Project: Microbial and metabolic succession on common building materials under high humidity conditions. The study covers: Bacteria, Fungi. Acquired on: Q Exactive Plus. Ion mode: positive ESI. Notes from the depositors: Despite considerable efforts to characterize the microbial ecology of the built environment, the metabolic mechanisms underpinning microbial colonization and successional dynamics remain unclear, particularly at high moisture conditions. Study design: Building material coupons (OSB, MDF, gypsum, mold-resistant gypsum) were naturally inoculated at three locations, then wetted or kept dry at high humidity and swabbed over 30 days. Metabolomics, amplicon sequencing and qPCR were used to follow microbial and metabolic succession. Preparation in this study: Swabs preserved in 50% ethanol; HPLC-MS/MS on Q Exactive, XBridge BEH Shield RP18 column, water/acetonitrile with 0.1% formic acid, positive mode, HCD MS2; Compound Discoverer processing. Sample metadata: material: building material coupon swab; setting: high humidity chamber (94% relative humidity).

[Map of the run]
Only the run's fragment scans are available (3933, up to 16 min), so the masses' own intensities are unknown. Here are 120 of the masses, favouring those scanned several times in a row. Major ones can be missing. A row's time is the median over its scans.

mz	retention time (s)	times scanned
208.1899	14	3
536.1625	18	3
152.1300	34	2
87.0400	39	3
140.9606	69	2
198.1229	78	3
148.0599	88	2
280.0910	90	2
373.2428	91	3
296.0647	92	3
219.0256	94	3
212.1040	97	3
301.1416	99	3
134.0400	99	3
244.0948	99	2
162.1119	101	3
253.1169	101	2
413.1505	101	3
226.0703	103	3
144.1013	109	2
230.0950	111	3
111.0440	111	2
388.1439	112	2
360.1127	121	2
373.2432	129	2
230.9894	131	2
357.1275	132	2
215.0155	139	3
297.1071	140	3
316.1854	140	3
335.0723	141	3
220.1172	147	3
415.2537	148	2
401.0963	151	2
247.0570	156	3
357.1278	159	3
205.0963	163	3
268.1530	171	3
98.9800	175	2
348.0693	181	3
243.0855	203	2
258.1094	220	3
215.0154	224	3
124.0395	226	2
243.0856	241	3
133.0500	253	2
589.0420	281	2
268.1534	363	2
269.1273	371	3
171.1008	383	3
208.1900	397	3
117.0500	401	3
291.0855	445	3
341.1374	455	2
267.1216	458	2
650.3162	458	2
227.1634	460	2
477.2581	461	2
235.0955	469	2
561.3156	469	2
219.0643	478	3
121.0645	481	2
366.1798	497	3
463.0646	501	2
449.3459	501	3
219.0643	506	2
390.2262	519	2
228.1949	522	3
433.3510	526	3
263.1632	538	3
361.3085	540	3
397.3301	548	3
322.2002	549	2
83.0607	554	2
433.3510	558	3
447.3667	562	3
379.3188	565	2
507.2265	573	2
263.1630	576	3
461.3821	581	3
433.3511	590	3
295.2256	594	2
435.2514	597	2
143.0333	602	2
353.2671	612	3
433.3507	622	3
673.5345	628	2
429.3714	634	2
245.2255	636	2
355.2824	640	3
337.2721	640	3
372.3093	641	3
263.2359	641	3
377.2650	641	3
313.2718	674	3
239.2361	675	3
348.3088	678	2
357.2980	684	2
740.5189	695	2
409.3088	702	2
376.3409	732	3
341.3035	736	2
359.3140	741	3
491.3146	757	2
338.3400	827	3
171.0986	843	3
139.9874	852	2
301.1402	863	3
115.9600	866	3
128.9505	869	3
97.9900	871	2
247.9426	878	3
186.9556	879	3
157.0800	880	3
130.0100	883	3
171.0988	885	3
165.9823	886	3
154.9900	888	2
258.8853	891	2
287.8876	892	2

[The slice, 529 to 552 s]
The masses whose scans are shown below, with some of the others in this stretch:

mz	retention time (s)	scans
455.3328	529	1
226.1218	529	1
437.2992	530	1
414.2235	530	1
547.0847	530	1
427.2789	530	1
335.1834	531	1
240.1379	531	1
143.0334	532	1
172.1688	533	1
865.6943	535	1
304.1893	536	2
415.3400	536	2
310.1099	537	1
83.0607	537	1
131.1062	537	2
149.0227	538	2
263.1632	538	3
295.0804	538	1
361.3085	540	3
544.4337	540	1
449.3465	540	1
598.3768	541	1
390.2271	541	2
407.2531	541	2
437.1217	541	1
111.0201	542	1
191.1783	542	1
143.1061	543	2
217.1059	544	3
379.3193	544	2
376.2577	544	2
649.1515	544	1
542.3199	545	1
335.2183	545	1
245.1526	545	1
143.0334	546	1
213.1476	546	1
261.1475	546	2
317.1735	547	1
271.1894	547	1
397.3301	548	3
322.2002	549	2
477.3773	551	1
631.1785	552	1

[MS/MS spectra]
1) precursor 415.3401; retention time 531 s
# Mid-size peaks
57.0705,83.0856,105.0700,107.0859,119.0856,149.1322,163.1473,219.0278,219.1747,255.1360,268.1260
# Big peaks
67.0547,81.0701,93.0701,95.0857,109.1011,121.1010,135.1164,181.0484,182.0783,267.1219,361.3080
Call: Likely formula C24H46O5 ([M+H]+, ion C24H47O5+). Confidence 0.78.
Annotated peaks: m/z 361.3080 C24H41O2+ loss of 3 H2O; m/z 219.1747 C15H23O+; m/z 163.1473 C12H19+; m/z 149.1322 C11H17+; m/z 135.1164 C10H15+; m/z 121.1010 C9H13+; m/z 119.0856 C9H11+; m/z 109.1011 C8H13+; m/z 107.0859 C8H11+; m/z 105.0700 C8H9+; m/z 95.0857 C7H11+; m/z 93.0701 C7H9+; m/z 83.0856 C6H11+; m/z 81.0701 C6H9+; m/z 67.0547 C5H7+; m/z 57.0705 C4H9+

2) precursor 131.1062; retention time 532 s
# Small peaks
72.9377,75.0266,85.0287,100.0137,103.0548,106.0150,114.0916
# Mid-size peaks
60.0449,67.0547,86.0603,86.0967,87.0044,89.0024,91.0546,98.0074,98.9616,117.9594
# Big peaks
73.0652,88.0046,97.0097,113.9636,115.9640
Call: Low-mass fragments fit 86.0967 C5H12N+, 86.0603 C4H8NO+, 73.0652 C4H9O+, 60.0449 C2H6NO+.

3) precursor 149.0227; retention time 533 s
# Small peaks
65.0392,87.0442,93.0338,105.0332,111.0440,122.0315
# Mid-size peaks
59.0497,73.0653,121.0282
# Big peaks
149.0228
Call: Composition C8H5O3+; not identified further.

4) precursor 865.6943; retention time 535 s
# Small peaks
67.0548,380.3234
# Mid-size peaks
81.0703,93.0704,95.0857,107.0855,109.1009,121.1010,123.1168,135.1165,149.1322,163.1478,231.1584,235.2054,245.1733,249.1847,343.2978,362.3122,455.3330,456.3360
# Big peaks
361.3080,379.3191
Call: Tentative composition C48H97O12+. Another ion of the same compound would help confirm this. Confidence 0.66.
Annotated peaks: m/z 379.3191 C24H43O3+; m/z 361.3080 C24H41O2+; m/z 343.2978 C24H39O+; m/z 249.1847 C16H25O2+; m/z 245.1733 C13H25O4+; m/z 235.2054 C16H27O+; m/z 231.1584 C12H23O4+; m/z 163.1478 C12H19+; m/z 149.1322 C11H17+; m/z 135.1165 C10H15+; m/z 123.1168 C9H15+; m/z 121.1010 C9H13+; m/z 109.1009 C8H13+; m/z 107.0855 C8H11+; m/z 95.0857 C7H11+; m/z 93.0704 C7H9+; m/z 81.0703 C6H9+; m/z 67.0548 C5H7+

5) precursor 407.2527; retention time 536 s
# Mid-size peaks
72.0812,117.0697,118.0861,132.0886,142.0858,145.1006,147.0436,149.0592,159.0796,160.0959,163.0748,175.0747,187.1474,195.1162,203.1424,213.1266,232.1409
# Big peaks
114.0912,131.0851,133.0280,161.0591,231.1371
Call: Tentatively Purpuride D, CC(=O)NC(C(=O)OC1CCC(C)(C)C2C=CC3=C(COC3=O)C12C)C(C)C (C22H31NO5, [M+NH4]+). Confidence 0.67.
Annotated peaks: m/z 231.1371 C15H19O2+; m/z 213.1266 C15H17O+; m/z 203.1424 C14H19O+; m/z 195.1162 C15H15+; m/z 187.1474 C14H19+; m/z 175.0747 C11H11O2+; m/z 163.0748 C10H11O2+; m/z 161.0591 C10H9O2+; m/z 160.0959 C7H14NO3+; m/z 159.0796 C11H11O+; m/z 149.0592 C9H9O2+; m/z 147.0436 C9H7O2+; m/z 145.1006 C11H13+; m/z 142.0858 C7H12NO2+; m/z 133.0280 C8H5O2+; m/z 131.0851 C10H11+; m/z 118.0861 C5H12NO2+; m/z 117.0697 C9H9+; m/z 114.0912 C6H12NO+; m/z 72.0812 C4H10N+
Ranked candidates for C22H31NO5 [M+NH4]+: Purpuride D, CC(=O)NC(C(=O)OC1CCC(C)(C)C2C=CC3=C(COC3=O)C12C)C(C)C: 0.67; none of these: 0.33

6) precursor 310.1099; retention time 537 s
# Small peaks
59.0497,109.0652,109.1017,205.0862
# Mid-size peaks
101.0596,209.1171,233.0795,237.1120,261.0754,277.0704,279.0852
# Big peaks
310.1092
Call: Tentatively 4-((4-Isopropoxyphenyl)sulfonyl)phenol, CC(C)Oc1ccc(S(=O)(=O)c2ccc(O)cc2)cc1 (C15H16O4S, [M+NH4]+). Confidence 0.54. Class: Benzene and substituted derivatives. This scan alone may not settle the call.
Annotated peaks: m/z 310.1092 precursor; m/z 237.1120 C13H17O4+ loss of C2H3NS; m/z 233.0795 C13H13O4+ loss of C2H7NS; m/z 209.1171 C12H17O3+; m/z 205.0862 C12H13O3+; m/z 109.1017 C8H13+; m/z 109.0652 C7H9O+; m/z 101.0596 C5H9O2+; m/z 59.0497 C3H7O+
Ranked candidates for C15H16O4S [M+NH4]+: 4-((4-Isopropoxyphenyl)sulfonyl)phenol, CC(C)Oc1ccc(S(=O)(=O)c2ccc(O)cc2)cc1: 0.54; none of these: 0.46

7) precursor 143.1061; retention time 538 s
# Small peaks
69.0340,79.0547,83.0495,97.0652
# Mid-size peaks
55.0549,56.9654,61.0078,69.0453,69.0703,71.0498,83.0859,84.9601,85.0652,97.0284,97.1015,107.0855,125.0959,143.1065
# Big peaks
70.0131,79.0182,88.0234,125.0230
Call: Likely formula C8H14O2 ([M+H]+, ion C8H15O2+). Much of the strong signal is not assigned to this ion.

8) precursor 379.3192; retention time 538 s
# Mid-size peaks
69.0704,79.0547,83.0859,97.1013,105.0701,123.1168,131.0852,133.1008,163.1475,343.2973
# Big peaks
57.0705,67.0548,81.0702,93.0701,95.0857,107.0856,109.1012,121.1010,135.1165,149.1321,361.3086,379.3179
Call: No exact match. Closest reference: FA 20:2 ([M+H]+ 309.2788), shifted by +70.0419 (+C4H6O). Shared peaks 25, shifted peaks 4. That gives C24H42O3 ([M+H]+). The link is tentative.
Annotated peaks: m/z 379.3179 precursor; m/z 361.3086 C24H41O2+ loss of H2O; m/z 163.1475 C12H19+; m/z 149.1321 C11H17+; m/z 135.1165 C10H15+; m/z 133.1008 C10H13+; m/z 123.1168 C9H15+; m/z 121.1010 C9H13+; m/z 109.1012 C8H13+; m/z 107.0856 C8H11+; m/z 105.0701 C8H9+; m/z 97.1013 C7H13+; m/z 95.0857 C7H11+; m/z 93.0701 C7H9+; m/z 83.0859 C6H11+; m/z 81.0702 C6H9+; m/z 79.0547 C6H7+; m/z 67.0548 C5H7+

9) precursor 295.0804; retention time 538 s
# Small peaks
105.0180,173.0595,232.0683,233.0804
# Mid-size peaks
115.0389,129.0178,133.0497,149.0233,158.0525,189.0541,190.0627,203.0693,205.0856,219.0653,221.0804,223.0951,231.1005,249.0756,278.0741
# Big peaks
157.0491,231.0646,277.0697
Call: Likely formula C14H14O7 ([M+H]+, ion C14H15O7+). Confidence 0.86.
Annotated peaks: m/z 277.0697 C14H13O6+ loss of H2O; m/z 249.0756 C13H13O5+ loss of CH2O2; m/z 233.0804 C13H13O4+ loss of CH2O3; m/z 231.0646 C13H11O4+ loss of CH2O2 + H2O; m/z 223.0951 C12H15O4+ loss of C2O3; m/z 221.0804 C12H13O4+ loss of C2H2O3; m/z 219.0653 C12H11O4+ loss of C2H4O3; m/z 205.0856 C12H13O3+ loss of C2H2O4; m/z 203.0693 C12H11O3+ loss of C2H4O4; m/z 190.0627 C11H10O3+•; m/z 189.0541 C11H9O3+; m/z 157.0491 C7H9O4+; m/z 149.0233 C8H5O3+; m/z 133.0497 C5H9O4+; m/z 129.0178 C5H5O4+; m/z 115.0389 C5H7O3+

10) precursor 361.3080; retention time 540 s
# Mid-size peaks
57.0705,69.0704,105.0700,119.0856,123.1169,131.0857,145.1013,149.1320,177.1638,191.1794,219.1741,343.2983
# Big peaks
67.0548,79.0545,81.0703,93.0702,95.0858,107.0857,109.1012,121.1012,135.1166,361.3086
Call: Appears at about the same time as scan 8, and the two masses fit one molecule, C24H42O3, as [M+H]+ there and [M+H-H2O]+ here. The ion is then C24H41O2+.
Annotated peaks: m/z 361.3086 precursor; m/z 343.2983 C24H39O+ loss of H2O; m/z 219.1741 C15H23O+; m/z 191.1794 C14H23+; m/z 177.1638 C13H21+; m/z 149.1320 C11H17+; m/z 145.1013 C11H13+; m/z 135.1166 C10H15+; m/z 131.0857 C10H11+; m/z 123.1169 C9H15+; m/z 121.1012 C9H13+; m/z 119.0856 C9H11+; m/z 109.1012 C8H13+; m/z 107.0857 C8H11+; m/z 105.0700 C8H9+; m/z 95.0858 C7H11+; m/z 93.0702 C7H9+; m/z 81.0703 C6H9+; m/z 79.0545 C6H7+; m/z 69.0704 C5H9+; m/z 67.0548 C5H7+; m/z 57.0705 C4H9+

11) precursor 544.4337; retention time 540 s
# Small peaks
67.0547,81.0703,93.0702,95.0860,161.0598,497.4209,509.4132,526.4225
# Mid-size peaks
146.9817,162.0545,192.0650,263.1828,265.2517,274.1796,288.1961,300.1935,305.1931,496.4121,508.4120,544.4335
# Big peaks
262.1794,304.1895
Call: Tentative composition C34H58NO4+. Confidence 0.78.
Annotated peaks: m/z 544.4335 precursor; m/z 526.4225 C34H56NO3+ loss of H2O; m/z 508.4120 C34H54NO2+ loss of 2 H2O; m/z 496.4121 C33H54NO2+ loss of CH4O2; m/z 304.1895 C18H26NO3+; m/z 288.1961 C18H26NO2+; m/z 274.1796 C17H24NO2+; m/z 265.2517 C18H33O+; m/z 262.1794 C16H24NO2+; m/z 192.0650 C10H10NO3+; m/z 162.0545 C9H8NO2+

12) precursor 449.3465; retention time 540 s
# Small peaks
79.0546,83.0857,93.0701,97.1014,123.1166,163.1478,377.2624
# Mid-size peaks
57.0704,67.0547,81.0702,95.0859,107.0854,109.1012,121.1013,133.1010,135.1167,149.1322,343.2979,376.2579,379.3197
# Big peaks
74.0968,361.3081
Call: Low-mass fragments fit 149.1322 C11H17+, 135.1167 C10H15+, 133.1010 C10H13+, 121.1013 C9H13+, 109.1012 C8H13+, 107.0854 C8H11+, 95.0859 C7H11+, 81.0702 C6H9+, 74.0968 C4H12N+, 67.0547 C5H7+, 57.0704 C4H9+. Ranked ion formulas (unconfirmed): C25H45N4O3+, score 0.49.

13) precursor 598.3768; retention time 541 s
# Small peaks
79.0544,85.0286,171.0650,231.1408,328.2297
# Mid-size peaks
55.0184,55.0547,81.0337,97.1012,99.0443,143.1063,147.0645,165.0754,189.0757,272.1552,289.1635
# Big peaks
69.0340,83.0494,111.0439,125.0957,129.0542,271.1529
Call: Tentative composition C28H56NO12+. Confidence 0.81.
Annotated peaks: m/z 289.1635 C14H25O6+; m/z 271.1529 C14H23O5+; m/z 189.0757 C8H13O5+; m/z 171.0650 C8H11O4+; m/z 165.0754 C6H13O5+; m/z 147.0645 C6H11O4+; m/z 143.1063 C8H15O2+; m/z 129.0542 C6H9O3+; m/z 125.0957 C8H13O+; m/z 111.0439 C6H7O2+; m/z 99.0443 C5H7O2+; m/z 97.1012 C7H13+; m/z 85.0286 C4H5O2+; m/z 83.0494 C5H7O+; m/z 81.0337 C5H5O+; m/z 69.0340 C4H5O+; m/z 55.0547 C4H7+; m/z 55.0184 C3H3O+
Ranked candidates for C28H52O12 [M+NH4]+: alpha,alpha'-Trehalose 6-palmitate, CCCCCCCCCCCCCCCC(=O)OCC1OC(OC2OC(CO)C(O)C(O)C2O)C(O)C(O)C1O: 0.14; CCCCCCCCCCCCCCCC(=O)OCC1OC(OC2(CO)OC(CO)C(O)C2O)C(O)C(O)C1O: 0.12; CCCCCCCCCCCCCCCC(=O)OCC1OC(CO)(OC2OC(CO)C(O)C(O)C2O)C(O)C1O: 0.07; 2-O-hexadecanoyl-alpha,alpha-trehalose, CCCCCCCCCCCCCCCC(=O)OC1C(OC2OC(CO)C(O)C(O)C2O)OC(CO)C(O)C1O: 0.06; CCCCCCCCCCCCCCCC(=O)OC1OC(COC2OC(CO)C(O)C(O)C2O)C(O)C(O)C1O: 0.04; none of these: 0.57

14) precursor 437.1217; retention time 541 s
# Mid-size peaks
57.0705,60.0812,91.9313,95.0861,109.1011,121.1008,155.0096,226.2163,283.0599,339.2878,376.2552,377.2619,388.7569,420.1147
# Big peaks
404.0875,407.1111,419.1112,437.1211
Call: Mass differences fit H2O to 419.1112, CH2O to 407.1111. Ranked ion formulas (unconfirmed): C24H21O8+, score 0.90. If C24H21O8+: fragments: 419.1112 C24H19O7+, 407.1111 C23H19O7+, 283.0599 C16H11O5+, 121.1008 C9H13+, 109.1011 C8H13+, 95.0861 C7H11+, 57.0705 C4H9+.

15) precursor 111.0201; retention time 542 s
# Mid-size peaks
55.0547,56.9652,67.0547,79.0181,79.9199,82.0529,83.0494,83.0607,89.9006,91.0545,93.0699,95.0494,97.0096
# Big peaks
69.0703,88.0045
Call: Tentative composition C4H8KO+. Another ion of the same compound would help confirm this.

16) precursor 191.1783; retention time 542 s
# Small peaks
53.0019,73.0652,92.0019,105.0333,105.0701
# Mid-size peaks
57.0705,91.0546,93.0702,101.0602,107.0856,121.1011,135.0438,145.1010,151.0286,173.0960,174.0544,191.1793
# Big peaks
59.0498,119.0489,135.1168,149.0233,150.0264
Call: Tentative composition C14H23+. This scan alone may not settle the call. Much of the strong signal is not assigned to this ion.

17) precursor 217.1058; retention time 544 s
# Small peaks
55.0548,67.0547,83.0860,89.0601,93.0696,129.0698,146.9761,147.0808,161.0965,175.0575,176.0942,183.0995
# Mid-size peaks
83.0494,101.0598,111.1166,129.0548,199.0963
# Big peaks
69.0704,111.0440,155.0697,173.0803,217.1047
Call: Mass differences fit H2O to 199.0963. Ranked ion formulas (unconfirmed): C10H17O5+, score 0.77. If C10H17O5+: assigned product ions: 199.0963 C10H15O4+, 173.0803 C8H13O4+, 155.0697 C8H11O3+, 129.0548 C6H9O3+, 111.1166 C8H15+, 111.0440 C6H7O2+, 101.0598 C5H9O2+, 89.0601 C4H9O2+, 83.0860 C6H11+, 83.0494 C5H7O+, 69.0704 C5H9+, 67.0547 C5H7+, 55.0548 C4H7+.

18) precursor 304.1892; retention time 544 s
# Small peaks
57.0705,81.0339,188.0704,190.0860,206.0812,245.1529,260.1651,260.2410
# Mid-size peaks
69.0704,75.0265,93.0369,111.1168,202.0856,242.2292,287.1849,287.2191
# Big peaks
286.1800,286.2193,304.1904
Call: Composition C18H26NO3+; not identified further. This scan alone may not settle the call. Confidence 0.91.
Annotated peaks: m/z 304.1904 precursor; m/z 286.1800 C18H24NO2+ loss of H2O; m/z 260.1651 C16H22NO2+ loss of C2H4O; m/z 206.0812 C11H12NO3+ loss of C7H14; m/z 202.0856 C12H12NO2+; m/z 188.0704 C11H10NO2+; m/z 111.1168 C8H15+; m/z 69.0704 C5H9+; m/z 57.0705 C4H9+

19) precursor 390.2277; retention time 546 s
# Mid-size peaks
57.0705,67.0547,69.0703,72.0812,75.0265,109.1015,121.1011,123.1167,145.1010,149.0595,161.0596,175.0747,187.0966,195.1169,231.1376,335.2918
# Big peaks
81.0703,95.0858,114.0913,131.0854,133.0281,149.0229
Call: Comes out with scan 5, and together they fit one molecule, C22H31NO5, as [M+NH4]+ there and [M+H]+ here. That would make the ion C22H32NO5+.
Annotated peaks: m/z 231.1376 C15H19O2+; m/z 195.1169 C15H15+; m/z 187.0966 C9H15O4+; m/z 175.0747 C11H11O2+; m/z 161.0596 C10H9O2+; m/z 149.0595 C9H9O2+; m/z 149.0229 C8H5O3+; m/z 145.1010 C11H13+; m/z 133.0281 C8H5O2+; m/z 131.0854 C10H11+; m/z 123.1167 C9H15+; m/z 121.1011 C9H13+; m/z 114.0913 C6H12NO+; m/z 109.1015 C8H13+; m/z 95.0858 C7H11+; m/z 81.0703 C6H9+; m/z 72.0812 C4H10N+; m/z 69.0703 C5H9+; m/z 67.0547 C5H7+; m/z 57.0705 C4H9+

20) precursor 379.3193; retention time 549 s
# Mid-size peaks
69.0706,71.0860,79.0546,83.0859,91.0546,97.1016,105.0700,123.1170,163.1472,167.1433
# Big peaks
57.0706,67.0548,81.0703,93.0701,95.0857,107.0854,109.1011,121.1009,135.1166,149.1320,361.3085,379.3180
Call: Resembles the [M+H]+ spectrum of FA 18:3;O (m/z 295.2268); the precursor differs by +C6H12. 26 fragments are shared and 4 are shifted. That gives C24H42O3 ([M+H]+). The link is tentative.
Annotated peaks: m/z 379.3180 precursor; m/z 361.3085 C24H41O2+ loss of H2O; m/z 167.1433 C11H19O+; m/z 163.1472 C12H19+; m/z 149.1320 C11H17+; m/z 135.1166 C10H15+; m/z 123.1170 C9H15+; m/z 121.1009 C9H13+; m/z 109.1011 C8H13+; m/z 107.0854 C8H11+; m/z 105.0700 C8H9+; m/z 97.1016 C7H13+; m/z 95.0857 C7H11+; m/z 93.0701 C7H9+; m/z 91.0546 C7H7+; m/z 83.0859 C6H11+; m/z 81.0703 C6H9+; m/z 79.0546 C6H7+; m/z 71.0860 C5H11+; m/z 69.0706 C5H9+; m/z 67.0548 C5H7+; m/z 57.0706 C4H9+

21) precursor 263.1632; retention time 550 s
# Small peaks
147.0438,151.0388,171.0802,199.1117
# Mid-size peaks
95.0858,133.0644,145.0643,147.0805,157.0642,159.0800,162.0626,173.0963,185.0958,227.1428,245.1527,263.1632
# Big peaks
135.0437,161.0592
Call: Composition C16H23O3+; not identified further. Confidence 1.00.
Annotated peaks: m/z 263.1632 precursor; m/z 245.1527 C16H21O2+ loss of H2O; m/z 227.1428 C16H19O+ loss of 2 H2O; m/z 199.1117 C14H15O+; m/z 185.0958 C13H13O+; m/z 173.0963 C12H13O+ loss of C4H10O2; m/z 161.0592 C10H9O2+; m/z 159.0800 C11H11O+; m/z 147.0805 C10H11O+; m/z 145.0643 C10H9O+; m/z 135.0437 C8H7O2+; m/z 133.0644 C9H9O+; m/z 95.0858 C7H11+

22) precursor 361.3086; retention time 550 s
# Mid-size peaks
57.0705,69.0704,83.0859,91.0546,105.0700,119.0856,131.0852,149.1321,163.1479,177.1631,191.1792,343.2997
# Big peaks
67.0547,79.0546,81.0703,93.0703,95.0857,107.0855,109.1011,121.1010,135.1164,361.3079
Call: This mass peaks at the same time as that of scan 8, and together they fit one molecule, C24H42O3, as [M+H]+ there and [M+H-H2O]+ here. So this ion is probably C24H41O2+.
Annotated peaks: m/z 361.3079 precursor; m/z 343.2997 C24H39O+ loss of H2O; m/z 191.1792 C14H23+; m/z 177.1631 C13H21+; m/z 163.1479 C12H19+; m/z 149.1321 C11H17+; m/z 135.1164 C10H15+; m/z 131.0852 C10H11+; m/z 121.1010 C9H13+; m/z 119.0856 C9H11+; m/z 109.1011 C8H13+; m/z 107.0855 C8H11+; m/z 105.0700 C8H9+; m/z 95.0857 C7H11+; m/z 93.0703 C7H9+; m/z 91.0546 C7H7+; m/z 83.0859 C6H11+; m/z 81.0703 C6H9+; m/z 79.0546 C6H7+; m/z 69.0704 C5H9+; m/z 67.0547 C5H7+; m/z 57.0705 C4H9+

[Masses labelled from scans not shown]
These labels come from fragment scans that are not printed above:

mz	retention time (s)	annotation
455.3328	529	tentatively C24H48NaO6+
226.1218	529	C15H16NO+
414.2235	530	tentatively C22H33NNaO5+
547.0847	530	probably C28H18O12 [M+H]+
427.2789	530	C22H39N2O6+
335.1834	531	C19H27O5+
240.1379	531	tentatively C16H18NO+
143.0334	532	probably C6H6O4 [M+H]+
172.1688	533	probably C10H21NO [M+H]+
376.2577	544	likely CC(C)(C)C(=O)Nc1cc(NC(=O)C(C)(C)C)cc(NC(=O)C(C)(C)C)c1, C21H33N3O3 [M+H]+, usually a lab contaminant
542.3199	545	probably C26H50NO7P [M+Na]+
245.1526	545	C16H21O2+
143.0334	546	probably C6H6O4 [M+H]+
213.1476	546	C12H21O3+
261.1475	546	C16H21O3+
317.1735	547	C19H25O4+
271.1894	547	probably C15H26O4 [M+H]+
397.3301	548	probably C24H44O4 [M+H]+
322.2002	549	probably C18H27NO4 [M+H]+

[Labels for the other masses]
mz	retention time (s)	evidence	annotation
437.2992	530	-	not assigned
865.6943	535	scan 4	tentatively C48H97O12+
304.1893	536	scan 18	probably C18H26NO3+
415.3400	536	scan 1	probably C24H46O5 [M+H]+
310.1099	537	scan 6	tentatively 4-((4-Isopropoxyphenyl)sulfonyl)phenol, C15H16O4S [M+NH4]+, usually a lab contaminant
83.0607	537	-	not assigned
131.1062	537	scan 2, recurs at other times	not assigned (perhaps background, or a peak's tail)
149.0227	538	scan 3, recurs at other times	probably C8H5O3+ (perhaps background, or a peak's tail)
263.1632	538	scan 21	C16H23O3+
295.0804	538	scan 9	probably C14H14O7 [M+H]+
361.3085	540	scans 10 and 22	C24H41O2+
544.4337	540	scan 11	tentatively C34H58NO4+
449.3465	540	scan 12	not assigned
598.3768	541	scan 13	tentatively C28H56NO12+
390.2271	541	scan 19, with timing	probably [M+H]+ of the molecule that gives 407.2531 (tentatively Purpuride D)
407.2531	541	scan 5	tentatively Purpuride D, C22H31NO5 [M+NH4]+
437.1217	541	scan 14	not assigned
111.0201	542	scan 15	tentatively C4H8KO+
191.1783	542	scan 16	tentatively C14H23+ (the spectrum may be mixed)
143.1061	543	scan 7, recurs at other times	probably C8H14O2 [M+H]+ (the spectrum may be mixed) (perhaps background, or a peak's tail)
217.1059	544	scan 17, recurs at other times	not assigned (perhaps background, or a peak's tail)
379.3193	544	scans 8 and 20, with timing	probably [M+H-H2O]+ of the molecule that gives 397.3301 (C24H44O4)
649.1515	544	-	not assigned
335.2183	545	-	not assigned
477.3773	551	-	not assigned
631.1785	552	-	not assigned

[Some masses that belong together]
- At 541 s, 2 masses probably come from one molecule, tentatively Purpuride D (C22H31NO5): 407.2531 [M+NH4]+ and 390.2271 [M+H]+.
- At 548 s, 2 masses probably come from one molecule, C24H44O4: 397.3301 [M+H]+ and 379.3193 [M+H-H2O]+.